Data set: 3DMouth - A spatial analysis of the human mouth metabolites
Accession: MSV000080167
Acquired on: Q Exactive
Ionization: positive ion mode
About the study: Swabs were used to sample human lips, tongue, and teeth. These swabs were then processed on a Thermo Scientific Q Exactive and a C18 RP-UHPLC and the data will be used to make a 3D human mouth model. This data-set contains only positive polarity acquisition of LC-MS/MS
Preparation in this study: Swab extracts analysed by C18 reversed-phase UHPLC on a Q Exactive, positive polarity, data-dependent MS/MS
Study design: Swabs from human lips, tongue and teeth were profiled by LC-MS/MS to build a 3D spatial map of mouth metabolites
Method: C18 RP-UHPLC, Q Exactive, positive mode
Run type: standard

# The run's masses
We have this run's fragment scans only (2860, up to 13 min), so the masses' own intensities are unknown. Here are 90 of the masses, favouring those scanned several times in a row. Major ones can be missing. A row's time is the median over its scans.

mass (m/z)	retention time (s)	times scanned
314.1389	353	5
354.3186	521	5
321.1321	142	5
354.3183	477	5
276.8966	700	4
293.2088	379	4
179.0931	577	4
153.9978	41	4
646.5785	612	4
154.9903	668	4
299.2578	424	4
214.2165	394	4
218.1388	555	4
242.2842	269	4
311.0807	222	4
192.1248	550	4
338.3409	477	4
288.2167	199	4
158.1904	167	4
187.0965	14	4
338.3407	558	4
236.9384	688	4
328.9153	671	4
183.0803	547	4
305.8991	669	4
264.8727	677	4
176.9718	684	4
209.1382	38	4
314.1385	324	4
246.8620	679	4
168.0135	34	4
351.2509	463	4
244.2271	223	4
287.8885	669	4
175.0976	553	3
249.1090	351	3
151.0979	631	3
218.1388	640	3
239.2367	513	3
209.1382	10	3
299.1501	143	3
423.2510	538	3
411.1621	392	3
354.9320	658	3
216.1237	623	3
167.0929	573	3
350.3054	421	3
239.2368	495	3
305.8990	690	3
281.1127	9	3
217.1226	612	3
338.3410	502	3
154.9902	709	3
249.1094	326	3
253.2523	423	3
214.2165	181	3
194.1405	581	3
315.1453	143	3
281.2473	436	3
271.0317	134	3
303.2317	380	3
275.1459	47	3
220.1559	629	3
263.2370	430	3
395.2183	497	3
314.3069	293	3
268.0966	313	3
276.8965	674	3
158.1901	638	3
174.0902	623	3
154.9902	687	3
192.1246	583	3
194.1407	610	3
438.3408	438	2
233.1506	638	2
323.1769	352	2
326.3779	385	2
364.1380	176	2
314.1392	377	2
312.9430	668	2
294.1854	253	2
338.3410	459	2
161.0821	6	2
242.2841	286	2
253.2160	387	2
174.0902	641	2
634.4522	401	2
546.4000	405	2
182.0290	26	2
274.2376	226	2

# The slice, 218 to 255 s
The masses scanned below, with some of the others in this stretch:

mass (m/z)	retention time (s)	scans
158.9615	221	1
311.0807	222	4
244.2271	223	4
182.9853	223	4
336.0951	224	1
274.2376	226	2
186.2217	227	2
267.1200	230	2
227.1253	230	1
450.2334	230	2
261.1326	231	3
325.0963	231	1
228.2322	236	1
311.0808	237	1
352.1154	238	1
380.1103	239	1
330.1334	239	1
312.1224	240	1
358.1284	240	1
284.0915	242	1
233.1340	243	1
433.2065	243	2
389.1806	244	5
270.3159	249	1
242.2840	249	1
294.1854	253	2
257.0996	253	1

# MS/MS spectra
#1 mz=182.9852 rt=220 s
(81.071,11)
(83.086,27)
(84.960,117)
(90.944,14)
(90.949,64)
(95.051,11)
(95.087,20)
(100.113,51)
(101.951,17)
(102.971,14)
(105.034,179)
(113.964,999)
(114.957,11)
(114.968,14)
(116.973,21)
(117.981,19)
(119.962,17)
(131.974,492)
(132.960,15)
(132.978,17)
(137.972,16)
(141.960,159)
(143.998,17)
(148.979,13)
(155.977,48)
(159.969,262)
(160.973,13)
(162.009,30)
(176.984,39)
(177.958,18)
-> Likely inorganic or metal-containing ion.

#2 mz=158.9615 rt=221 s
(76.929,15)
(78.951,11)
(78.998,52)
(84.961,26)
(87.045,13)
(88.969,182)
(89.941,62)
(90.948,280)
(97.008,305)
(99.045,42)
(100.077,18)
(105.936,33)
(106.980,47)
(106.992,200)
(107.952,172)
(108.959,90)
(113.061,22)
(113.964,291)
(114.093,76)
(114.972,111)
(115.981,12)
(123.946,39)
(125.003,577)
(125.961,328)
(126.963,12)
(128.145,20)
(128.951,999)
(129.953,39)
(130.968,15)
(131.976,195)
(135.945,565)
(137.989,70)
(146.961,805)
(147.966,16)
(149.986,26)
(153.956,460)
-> Likely salt cluster ion.

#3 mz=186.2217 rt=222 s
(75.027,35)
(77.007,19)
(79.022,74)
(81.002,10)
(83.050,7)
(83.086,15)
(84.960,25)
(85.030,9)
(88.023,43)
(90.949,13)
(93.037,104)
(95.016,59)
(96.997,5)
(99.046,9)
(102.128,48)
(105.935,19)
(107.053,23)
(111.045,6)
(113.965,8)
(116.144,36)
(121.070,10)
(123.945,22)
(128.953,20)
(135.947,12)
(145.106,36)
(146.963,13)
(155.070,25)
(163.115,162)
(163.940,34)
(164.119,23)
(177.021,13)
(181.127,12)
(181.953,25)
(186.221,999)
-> Best ion formula, uncertain: C12H28N+. May be an in-source fragment.

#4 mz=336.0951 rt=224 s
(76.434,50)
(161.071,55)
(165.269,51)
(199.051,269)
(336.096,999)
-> C16H15N3NaO4+; most likely C16H15N3O4 as [M+Na]+. No structure assigned. A better scan would help confirm this.

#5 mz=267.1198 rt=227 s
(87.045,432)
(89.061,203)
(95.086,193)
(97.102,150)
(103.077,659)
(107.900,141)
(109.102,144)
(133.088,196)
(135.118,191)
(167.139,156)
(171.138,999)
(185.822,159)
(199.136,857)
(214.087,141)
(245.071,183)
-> Small ions: 135.118 C10H15+, 109.102 C8H13+, 103.077 C5H11O2+, 97.102 C7H13+, 95.086 C7H11+, 89.061 C4H9O2+, 87.045 C4H7O2+.

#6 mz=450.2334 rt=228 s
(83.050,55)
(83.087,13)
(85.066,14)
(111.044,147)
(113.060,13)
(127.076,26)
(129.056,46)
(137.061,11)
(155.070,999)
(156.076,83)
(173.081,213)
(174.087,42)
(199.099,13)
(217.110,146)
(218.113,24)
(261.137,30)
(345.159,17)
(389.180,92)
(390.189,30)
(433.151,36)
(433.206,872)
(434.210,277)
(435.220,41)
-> [M+NH4]+ of C20H32O10, probably 1,4,7,14,17,20-hexaoxacyclohexacosane-8,13,21,26-tetrone, O=C1CCCCC(=O)OCCOCCOC(=O)CCCCC(=O)OCCOCCO1. Class: Carboxylic acids and derivatives.
Fragment ions:
- 83.050 = C5H7O+
- 111.044 = C6H7O2+
- 129.056 = C6H9O3+
- 155.070 = C8H11O3+
- 173.081 = C8H13O4+
- 389.180 = C18H29O9+ (C2H7NO lost)
- 433.206 = C20H33O10+ (NH3 lost)
Ranked candidates for C20H32O10 [M+NH4]+:
- 1,4,7,14,17,20-hexaoxacyclohexacosane-8,13,21,26-tetrone, O=C1CCCCC(=O)OCCOCCOC(=O)CCCCC(=O)OCCOCCO1 (0.74)
- not listed (0.26)

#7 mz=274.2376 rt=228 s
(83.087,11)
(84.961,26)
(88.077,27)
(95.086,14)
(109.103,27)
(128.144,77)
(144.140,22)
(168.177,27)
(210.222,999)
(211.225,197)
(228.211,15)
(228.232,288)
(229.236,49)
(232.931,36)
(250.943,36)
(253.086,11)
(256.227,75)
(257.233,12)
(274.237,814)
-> C15H32NO3+; most likely C15H31NO3 as [M+H]+. No structure assigned. A better scan would help confirm this.
Fragment ions:
- 128.144 = C8H18N+ (C7H14O3 lost)
- 210.222 = C14H28N+ (CH2O2 + H2O lost)
- 228.232 = C14H30NO+ (CH2O2 lost)
- 256.227 = C15H30NO2+ (H2O lost)
- 274.237 = C15H32NO3+ precursor

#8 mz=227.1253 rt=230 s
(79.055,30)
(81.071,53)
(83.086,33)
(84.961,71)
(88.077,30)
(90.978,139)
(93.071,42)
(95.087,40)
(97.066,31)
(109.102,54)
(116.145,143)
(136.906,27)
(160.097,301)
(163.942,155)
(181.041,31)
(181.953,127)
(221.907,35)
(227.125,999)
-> Likely inorganic or metal-containing ion. A better scan would help confirm this.

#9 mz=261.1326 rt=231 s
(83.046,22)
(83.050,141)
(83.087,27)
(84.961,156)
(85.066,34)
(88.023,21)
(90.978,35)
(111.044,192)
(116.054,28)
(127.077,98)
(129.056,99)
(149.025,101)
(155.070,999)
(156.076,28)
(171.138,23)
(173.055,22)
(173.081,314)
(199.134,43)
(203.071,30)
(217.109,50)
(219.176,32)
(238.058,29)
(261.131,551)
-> Probably not a sample metabolite as such: magnesium adduct ion, MgC12H19N3O2+.

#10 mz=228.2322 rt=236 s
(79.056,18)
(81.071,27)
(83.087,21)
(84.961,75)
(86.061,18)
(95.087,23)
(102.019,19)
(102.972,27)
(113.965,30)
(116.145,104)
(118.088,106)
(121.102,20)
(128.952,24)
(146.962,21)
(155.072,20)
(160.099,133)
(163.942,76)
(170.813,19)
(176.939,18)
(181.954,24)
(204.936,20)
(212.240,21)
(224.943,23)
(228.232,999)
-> Best ion formula, uncertain: C14H30NO+. A better scan would help confirm this.

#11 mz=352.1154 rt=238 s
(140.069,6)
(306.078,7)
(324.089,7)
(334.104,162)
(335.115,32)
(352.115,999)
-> C18H19NNaO5+; most likely C18H19NO5 as [M+Na]+. No structure assigned.
Fragment ions:
- 334.104 = C18H17NNaO4+ (H2O lost)
- 352.115 = C18H19NNaO5+ precursor

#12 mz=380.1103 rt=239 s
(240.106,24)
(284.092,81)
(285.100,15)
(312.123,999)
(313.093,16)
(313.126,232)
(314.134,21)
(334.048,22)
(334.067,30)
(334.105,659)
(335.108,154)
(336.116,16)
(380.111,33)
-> Best ion formula, uncertain: C19H19NNaO6+. Another ion of the same compound would help confirm this.
Fragment ions:
- 334.105 = C18H17NNaO4+ (CH2O2 lost)
- 380.111 = C19H19NNaO6+ precursor

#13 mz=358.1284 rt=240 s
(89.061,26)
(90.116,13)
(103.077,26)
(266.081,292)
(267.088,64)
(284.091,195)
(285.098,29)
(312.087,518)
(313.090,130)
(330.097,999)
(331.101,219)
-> C19H20NO6+; most likely C19H19NO6 as [M+H]+. No structure assigned.
Fragment ions:
- 266.081 = C16H12NO3+ (C3H8O3 lost)
- 267.088 = C13H15O6+ (C6H5N lost)
- 284.091 = C16H14NO4+ (C3H6O2 lost)
- 312.087 = C17H14NO5+ (C2H6O lost)
- 330.097 = C17H16NO6+ (C2H4 lost)
Ranked candidates for C19H19NO6 [M+H]+:
- CCOC(=O)c1cn2c(cc1=O)-c1cc3c(cc1CC2)OCC(O)CO3 (0.10)
- not listed (0.90)

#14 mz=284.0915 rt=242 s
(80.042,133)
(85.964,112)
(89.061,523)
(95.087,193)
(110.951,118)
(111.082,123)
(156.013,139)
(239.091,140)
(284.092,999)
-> Small ions: 111.082 C7H11O+, 95.087 C7H11+, 89.061 C4H9O2+.

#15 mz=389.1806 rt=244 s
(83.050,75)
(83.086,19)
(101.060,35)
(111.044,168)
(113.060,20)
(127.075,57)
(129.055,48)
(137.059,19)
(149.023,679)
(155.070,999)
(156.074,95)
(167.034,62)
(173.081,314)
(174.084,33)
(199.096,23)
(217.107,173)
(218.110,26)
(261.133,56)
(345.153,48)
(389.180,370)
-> Tentatively 1,4,7,14,17-pentaoxacyclotricosane-8,13,18,23-tetrone, O=C1CCCCC(=O)OCCOC(=O)CCCCC(=O)OCCOCCO1 (C18H28O9, [M+H]+).
Fragment ions:
- 83.050 = C5H7O+
- 111.044 = C6H7O2+
- 127.075 = C7H11O2+
- 129.055 = C6H9O3+
- 149.023 = C8H5O3+
- 155.070 = C8H11O3+
- 167.034 = C8H7O4+
- 173.081 = C8H13O4+
- 217.107 = C10H17O5+ (C8H12O4 lost)
- 261.133 = C12H21O6+ (C6H8O3 lost)
- 345.153 = C16H25O8+ (C2H4O lost)
- 389.180 = C18H29O9+ precursor
Ranked candidates for C18H28O9 [M+H]+:
- 1,4,7,14,17-pentaoxacyclotricosane-8,13,18,23-tetrone, O=C1CCCCC(=O)OCCOC(=O)CCCCC(=O)OCCOCCO1 (0.65)
- not listed (0.35)

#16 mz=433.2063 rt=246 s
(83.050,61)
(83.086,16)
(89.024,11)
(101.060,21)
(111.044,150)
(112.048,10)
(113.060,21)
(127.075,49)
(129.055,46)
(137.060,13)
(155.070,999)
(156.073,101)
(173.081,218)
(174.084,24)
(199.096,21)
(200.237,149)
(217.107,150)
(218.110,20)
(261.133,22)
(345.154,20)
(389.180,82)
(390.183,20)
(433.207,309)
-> Tentatively 1,4,7,14,17,20-hexaoxacyclohexacosane-8,13,21,26-tetrone, O=C1CCCCC(=O)OCCOCCOC(=O)CCCCC(=O)OCCOCCO1 (C20H32O10, [M+H]+). Class: Carboxylic acids and derivatives.
Fragment ions:
- 83.050 = C5H7O+
- 111.044 = C6H7O2+
- 127.075 = C7H11O2+
- 129.055 = C6H9O3+
- 155.070 = C8H11O3+
- 173.081 = C8H13O4+
- 217.107 = C10H17O5+
- 389.180 = C18H29O9+ (C2H4O lost)
- 433.207 = C20H33O10+ precursor
Ranked candidates for C20H32O10 [M+H]+:
- 1,4,7,14,17,20-hexaoxacyclohexacosane-8,13,21,26-tetrone, O=C1CCCCC(=O)OCCOCCOC(=O)CCCCC(=O)OCCOCCO1 (0.67)
- not listed (0.33)

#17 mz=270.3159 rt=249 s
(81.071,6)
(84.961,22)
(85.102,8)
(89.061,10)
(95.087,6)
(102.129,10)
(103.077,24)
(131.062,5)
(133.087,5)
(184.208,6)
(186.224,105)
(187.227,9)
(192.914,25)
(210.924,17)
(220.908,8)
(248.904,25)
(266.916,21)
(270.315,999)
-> Best ion formula, uncertain: C18H40N+.

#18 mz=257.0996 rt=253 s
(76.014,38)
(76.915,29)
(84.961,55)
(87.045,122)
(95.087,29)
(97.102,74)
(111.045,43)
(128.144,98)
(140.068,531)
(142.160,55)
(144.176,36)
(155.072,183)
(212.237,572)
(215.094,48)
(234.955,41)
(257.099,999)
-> Best ion formula, uncertain: C10H18NaO6+. Another ion of the same compound would help confirm this.

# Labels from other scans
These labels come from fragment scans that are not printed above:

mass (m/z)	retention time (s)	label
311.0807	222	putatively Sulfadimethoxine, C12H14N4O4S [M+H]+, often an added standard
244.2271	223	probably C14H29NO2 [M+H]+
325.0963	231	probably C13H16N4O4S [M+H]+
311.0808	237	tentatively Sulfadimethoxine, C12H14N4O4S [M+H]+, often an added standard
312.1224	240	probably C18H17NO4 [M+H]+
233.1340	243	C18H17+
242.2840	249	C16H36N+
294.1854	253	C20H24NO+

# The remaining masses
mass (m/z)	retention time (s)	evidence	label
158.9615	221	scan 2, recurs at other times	probably a salt cluster ion (perhaps background, or a peak's tail)
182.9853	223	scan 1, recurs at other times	probably an inorganic or metal-containing ion (perhaps background, or a peak's tail)
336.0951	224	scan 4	probably C16H15N3O4 [M+Na]+
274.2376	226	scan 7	probably C15H31NO3 [M+H]+
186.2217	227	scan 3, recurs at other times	tentatively C12H28N+ (perhaps background, or a peak's tail)
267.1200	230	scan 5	not assigned
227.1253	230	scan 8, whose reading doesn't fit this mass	not assigned
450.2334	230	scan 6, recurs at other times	likely 1,4,7,14,17,20-hexaoxacyclohexacosane-8,13,21,26-tetrone, C20H32O10 [M+NH4]+, usually a lab contaminant (perhaps background, or a peak's tail)
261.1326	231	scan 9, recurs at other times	probably a magnesium adduct ion (perhaps background, or a peak's tail)
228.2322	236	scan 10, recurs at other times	tentatively C14H30NO+ (perhaps background, or a peak's tail)
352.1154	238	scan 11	probably C18H19NO5 [M+Na]+
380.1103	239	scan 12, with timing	probably [M+Na]+ of the molecule that gives 358.1284 (C19H19NO6)
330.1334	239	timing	probably [M+H]+ of the molecule that gives 352.1154 (C18H19NO5)
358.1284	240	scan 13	probably C19H19NO6 [M+H]+
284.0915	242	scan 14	not assigned
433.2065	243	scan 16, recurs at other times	tentatively 1,4,7,14,17,20-hexaoxacyclohexacosane-8,13,21,26-tetrone, C20H32O10 [M+H]+, usually a lab contaminant (perhaps background, or a peak's tail)
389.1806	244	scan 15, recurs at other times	tentatively 1,4,7,14,17-pentaoxacyclotricosane-8,13,18,23-tetrone, C18H28O9 [M+H]+, usually a lab contaminant (perhaps background, or a peak's tail)
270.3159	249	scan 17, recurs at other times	tentatively C18H40N+ (perhaps background, or a peak's tail)
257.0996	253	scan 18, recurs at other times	tentatively C10H18NaO6+ (perhaps background, or a peak's tail)

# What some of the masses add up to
- At 238 s, 2 masses probably come from one molecule, C18H19NO5: 352.1154 [M+Na]+ and 330.1334 [M+H]+.
- At 240 s, 2 masses probably come from one molecule, C19H19NO6: 358.1284 [M+H]+ and 380.1103 [M+Na]+.